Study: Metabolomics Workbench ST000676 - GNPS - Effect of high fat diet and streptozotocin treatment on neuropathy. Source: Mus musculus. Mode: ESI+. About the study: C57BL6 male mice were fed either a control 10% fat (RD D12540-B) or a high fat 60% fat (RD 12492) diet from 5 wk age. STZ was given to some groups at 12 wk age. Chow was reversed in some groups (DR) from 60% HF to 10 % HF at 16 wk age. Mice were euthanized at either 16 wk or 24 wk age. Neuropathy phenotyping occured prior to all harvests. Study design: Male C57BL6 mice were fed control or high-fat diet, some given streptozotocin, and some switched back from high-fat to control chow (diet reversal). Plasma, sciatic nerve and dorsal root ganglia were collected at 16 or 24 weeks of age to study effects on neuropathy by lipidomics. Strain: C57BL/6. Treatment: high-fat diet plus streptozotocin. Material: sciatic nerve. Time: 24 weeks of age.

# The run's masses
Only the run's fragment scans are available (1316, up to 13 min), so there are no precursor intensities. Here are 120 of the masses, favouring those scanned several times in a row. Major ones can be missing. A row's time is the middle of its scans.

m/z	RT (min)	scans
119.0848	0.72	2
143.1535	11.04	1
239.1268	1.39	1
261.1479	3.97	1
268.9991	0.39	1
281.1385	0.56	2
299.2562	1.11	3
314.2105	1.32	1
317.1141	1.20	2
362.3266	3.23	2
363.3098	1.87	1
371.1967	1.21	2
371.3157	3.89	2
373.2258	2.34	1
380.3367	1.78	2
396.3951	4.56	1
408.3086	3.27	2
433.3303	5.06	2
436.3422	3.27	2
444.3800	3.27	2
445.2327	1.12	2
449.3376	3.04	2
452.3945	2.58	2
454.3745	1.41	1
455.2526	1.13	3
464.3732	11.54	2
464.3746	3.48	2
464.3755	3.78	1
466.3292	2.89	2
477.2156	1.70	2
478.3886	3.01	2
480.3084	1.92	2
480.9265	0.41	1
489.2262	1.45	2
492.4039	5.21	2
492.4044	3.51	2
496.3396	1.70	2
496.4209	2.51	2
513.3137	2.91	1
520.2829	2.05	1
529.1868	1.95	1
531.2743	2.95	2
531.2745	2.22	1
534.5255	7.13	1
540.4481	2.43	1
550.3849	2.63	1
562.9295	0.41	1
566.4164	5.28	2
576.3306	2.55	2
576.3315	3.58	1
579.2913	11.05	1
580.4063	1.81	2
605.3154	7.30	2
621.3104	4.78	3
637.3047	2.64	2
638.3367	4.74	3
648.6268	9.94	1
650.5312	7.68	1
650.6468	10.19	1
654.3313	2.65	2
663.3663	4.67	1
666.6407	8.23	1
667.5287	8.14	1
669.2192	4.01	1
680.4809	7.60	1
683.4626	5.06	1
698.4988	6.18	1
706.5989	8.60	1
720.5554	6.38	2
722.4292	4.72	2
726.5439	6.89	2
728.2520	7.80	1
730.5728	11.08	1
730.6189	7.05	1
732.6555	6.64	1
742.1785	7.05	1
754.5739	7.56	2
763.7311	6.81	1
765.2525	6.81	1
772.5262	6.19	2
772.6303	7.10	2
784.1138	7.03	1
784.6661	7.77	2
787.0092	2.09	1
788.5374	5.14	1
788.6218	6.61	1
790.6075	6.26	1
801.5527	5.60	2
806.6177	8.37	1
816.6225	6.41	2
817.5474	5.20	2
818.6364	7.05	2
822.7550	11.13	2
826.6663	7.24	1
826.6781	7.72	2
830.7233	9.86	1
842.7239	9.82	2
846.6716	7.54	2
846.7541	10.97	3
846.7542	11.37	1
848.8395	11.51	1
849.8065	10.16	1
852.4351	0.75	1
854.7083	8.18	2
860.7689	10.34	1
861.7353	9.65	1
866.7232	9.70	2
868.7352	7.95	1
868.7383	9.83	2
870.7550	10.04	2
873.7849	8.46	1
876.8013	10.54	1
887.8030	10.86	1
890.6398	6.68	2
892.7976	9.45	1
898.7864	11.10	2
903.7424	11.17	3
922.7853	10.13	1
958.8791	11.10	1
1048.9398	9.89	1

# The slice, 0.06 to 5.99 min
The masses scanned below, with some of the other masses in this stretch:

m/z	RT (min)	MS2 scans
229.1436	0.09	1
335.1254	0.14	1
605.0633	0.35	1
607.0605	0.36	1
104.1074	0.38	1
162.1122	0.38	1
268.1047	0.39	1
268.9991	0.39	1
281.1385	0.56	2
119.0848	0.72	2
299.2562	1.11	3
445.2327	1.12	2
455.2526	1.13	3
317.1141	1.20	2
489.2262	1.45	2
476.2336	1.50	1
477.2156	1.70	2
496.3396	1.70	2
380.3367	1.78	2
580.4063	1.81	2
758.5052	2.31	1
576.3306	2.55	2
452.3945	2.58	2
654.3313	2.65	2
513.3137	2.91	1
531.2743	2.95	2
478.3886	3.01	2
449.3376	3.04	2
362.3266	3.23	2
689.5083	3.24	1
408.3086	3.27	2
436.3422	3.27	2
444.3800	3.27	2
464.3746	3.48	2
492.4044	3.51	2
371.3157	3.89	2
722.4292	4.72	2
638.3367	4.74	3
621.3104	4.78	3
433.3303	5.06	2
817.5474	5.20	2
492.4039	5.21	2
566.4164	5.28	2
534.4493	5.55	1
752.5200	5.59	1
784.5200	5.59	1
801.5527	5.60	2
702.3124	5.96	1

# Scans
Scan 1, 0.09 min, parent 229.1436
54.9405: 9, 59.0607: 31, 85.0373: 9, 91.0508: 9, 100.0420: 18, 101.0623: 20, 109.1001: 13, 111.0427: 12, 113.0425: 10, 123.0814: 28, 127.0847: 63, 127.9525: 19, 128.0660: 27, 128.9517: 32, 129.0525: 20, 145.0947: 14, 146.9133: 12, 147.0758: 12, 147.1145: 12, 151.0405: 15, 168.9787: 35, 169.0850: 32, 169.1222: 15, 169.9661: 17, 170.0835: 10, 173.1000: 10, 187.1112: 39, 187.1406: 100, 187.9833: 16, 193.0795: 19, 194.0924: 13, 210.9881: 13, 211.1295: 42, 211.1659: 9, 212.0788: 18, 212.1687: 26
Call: Ion formula probably C12H21O4+.

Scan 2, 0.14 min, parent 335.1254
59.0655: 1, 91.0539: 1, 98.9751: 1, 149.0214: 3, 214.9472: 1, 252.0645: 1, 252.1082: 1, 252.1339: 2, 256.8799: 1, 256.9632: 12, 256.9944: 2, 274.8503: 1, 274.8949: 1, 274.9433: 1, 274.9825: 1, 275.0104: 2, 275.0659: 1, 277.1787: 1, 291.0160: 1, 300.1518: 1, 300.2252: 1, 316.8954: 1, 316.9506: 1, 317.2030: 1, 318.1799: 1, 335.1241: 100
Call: Ion formula probably C19H20NaO4+.

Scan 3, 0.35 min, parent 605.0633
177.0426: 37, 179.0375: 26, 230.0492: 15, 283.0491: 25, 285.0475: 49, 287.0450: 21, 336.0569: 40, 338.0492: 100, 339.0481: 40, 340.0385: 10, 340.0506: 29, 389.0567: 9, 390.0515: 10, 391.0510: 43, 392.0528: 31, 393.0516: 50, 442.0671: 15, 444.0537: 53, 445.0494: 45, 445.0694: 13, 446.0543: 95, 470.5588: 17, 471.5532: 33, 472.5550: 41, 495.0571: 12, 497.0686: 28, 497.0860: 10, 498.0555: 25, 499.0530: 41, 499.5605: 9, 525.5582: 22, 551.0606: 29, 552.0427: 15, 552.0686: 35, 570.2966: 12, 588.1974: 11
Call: Likely inorganic or metal-containing ion. A better scan would help confirm this.

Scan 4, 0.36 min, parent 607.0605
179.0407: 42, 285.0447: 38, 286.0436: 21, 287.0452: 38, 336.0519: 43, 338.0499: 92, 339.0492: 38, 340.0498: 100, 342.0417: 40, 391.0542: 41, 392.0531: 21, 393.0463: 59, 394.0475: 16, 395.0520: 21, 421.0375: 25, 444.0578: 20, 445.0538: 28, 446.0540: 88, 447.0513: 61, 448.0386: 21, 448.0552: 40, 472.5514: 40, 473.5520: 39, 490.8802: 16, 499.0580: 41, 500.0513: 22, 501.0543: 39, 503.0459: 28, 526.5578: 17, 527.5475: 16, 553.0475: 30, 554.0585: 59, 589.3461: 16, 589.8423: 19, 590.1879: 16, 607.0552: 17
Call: Likely inorganic or metal-containing ion. A better scan would help confirm this.

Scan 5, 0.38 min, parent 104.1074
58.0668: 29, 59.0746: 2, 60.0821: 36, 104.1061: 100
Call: The ion is C5H14NO+. A better scan would help confirm this.

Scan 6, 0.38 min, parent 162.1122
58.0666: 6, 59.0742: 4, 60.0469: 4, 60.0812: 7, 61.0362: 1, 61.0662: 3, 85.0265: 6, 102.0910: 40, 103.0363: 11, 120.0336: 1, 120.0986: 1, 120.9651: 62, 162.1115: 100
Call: The ion is C7H16NO3+.

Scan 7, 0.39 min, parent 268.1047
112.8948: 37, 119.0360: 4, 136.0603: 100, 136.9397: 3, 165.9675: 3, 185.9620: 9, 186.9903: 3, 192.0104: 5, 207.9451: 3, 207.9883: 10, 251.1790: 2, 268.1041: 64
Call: Likely Adenosine, Nc1ncnc2c1ncn2C1OC(CO)C(O)C1O (C10H13N5O4, [M+H]+).
Structure candidates for C10H13N5O4 [M+H]+, most likely first:
  Adenosine, Nc1ncnc2c1ncn2C1OC(CO)C(O)C1O, p=0.74
  not listed, p=0.26
Annotated peaks:
  268.1041 = precursor
  136.0603 = C4H10NO4+

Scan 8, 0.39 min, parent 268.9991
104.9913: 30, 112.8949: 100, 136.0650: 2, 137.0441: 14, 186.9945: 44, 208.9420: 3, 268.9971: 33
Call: Probably not a sample metabolite as such: salt cluster ion, C6H9O6Na4+.

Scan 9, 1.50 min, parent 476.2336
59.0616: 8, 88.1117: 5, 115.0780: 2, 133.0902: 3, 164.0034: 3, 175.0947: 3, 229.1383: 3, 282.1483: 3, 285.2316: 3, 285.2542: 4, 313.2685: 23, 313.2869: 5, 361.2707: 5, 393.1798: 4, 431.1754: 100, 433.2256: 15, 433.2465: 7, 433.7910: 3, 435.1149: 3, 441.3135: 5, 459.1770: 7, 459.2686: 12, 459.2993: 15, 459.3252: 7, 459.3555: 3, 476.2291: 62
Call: Mass differences fit HNCO to 433.2256, C2H7N to 431.1754. Fragments with one fitting formula: 88.1117 C5H14N+. Formula: undetermined. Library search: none.

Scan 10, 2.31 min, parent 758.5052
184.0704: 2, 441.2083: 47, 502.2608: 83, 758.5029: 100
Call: Tentative formulas, best first: C40H72NO12+ 0.57. The first would be C40H71NO12 as [M+H]+. Under C40H72NO12+: assigned product ions: 502.2608 C24H40NO10+, 441.2083 C22H33O9+. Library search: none.

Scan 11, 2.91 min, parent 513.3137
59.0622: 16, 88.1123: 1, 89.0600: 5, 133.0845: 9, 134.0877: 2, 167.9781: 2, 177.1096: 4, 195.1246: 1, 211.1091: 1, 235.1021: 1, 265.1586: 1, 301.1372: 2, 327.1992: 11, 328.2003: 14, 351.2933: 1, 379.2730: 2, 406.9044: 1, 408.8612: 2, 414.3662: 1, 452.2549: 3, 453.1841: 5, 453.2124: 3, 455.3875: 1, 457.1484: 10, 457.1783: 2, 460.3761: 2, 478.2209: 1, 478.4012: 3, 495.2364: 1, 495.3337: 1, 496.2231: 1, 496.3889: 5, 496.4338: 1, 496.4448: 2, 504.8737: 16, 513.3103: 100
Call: Fragments with one fitting formula: 89.0600 C4H9O2+, 88.1123 C5H14N+. Commonly read as 89.0600 (polyethylene glycol unit), though other structures fit. Formula: undetermined. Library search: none.

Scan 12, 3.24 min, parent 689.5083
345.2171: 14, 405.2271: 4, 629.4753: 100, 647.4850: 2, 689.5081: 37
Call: Tentative formulas, best first: C40H69N2O7+ 0.32. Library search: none.

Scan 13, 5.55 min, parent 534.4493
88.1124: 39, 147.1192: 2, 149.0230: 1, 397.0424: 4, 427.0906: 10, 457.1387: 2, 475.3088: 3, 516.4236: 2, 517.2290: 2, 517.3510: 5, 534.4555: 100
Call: Fragments with one fitting formula: 88.1124 C5H14N+. Tentative formulas, best first: C33H60NO4+ 0.09. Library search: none.

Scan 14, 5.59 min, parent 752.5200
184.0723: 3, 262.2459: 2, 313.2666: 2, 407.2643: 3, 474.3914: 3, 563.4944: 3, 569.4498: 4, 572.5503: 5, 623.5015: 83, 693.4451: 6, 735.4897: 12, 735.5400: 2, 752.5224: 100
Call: Ion C40H76NNaO8P+, likely [M+Na]+ of C40H76NO8P; structure open. Class: Glycerophospholipids. A better scan would help confirm this.
Annotated peaks:
  752.5224 = precursor
  735.4897 = C40H73NaO8P+
  693.4451 = C37H67NaO8P+

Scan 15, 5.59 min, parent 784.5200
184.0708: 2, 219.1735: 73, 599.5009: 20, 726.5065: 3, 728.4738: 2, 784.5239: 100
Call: Ion C48H70N3O6+, likely [M+H]+ of C48H69N3O6; structure open.
Annotated peaks:
  784.5239 = precursor
  726.5065 = C47H68NO5+
  219.1735 = C15H23O+

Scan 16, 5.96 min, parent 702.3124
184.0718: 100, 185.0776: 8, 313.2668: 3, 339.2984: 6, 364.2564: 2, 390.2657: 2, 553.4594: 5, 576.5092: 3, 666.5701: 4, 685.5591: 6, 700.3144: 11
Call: Formula: undetermined. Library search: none.

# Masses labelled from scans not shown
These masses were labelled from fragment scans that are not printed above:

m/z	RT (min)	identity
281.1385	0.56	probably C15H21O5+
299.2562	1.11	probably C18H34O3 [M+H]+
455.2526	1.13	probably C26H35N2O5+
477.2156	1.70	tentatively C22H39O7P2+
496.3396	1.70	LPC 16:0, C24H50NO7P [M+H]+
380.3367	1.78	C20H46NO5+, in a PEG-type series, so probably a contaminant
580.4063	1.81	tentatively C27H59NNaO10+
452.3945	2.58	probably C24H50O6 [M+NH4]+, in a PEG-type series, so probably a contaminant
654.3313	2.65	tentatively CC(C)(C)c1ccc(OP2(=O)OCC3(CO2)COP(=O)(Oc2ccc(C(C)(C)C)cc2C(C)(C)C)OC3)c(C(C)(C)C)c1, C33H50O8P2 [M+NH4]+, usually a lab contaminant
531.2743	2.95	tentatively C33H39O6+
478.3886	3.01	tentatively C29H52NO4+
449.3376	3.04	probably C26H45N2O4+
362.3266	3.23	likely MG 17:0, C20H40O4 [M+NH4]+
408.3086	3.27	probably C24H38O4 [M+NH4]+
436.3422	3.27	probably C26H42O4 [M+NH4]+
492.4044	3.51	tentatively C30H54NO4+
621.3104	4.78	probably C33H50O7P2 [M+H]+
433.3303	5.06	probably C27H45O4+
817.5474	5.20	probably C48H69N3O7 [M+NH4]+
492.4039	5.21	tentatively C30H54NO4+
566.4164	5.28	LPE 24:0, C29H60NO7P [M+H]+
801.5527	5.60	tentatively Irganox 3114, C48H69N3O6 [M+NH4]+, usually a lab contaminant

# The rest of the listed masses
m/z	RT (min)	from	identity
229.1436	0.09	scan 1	tentatively C12H21O4+
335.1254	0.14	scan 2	tentatively C19H20NaO4+
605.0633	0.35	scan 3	probably an inorganic or metal-containing ion
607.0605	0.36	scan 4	probably an inorganic or metal-containing ion
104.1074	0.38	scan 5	probably C5H14NO+
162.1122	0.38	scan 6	probably C7H16NO3+
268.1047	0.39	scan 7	likely Adenosine, C10H13N5O4 [M+H]+
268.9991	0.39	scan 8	probably a salt cluster ion
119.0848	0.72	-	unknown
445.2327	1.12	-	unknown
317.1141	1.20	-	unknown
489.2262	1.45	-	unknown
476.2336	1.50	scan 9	unknown
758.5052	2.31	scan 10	unknown
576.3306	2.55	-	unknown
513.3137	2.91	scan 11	unknown
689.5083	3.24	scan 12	unknown
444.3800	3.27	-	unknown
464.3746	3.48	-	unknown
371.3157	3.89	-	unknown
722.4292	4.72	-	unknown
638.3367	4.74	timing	probably [M+NH4]+ of the molecule that gives 621.3104 (C33H50O7P2)
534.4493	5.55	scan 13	unknown
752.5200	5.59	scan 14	probably C40H76NO8P [M+Na]+
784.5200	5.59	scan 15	probably C48H69N3O6 [M+H]+
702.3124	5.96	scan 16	unknown

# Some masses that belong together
- At 4.78 min, 2 masses probably come from one molecule, C33H50O7P2: 621.3104 [M+H]+ and 638.3367 [M+NH4]+.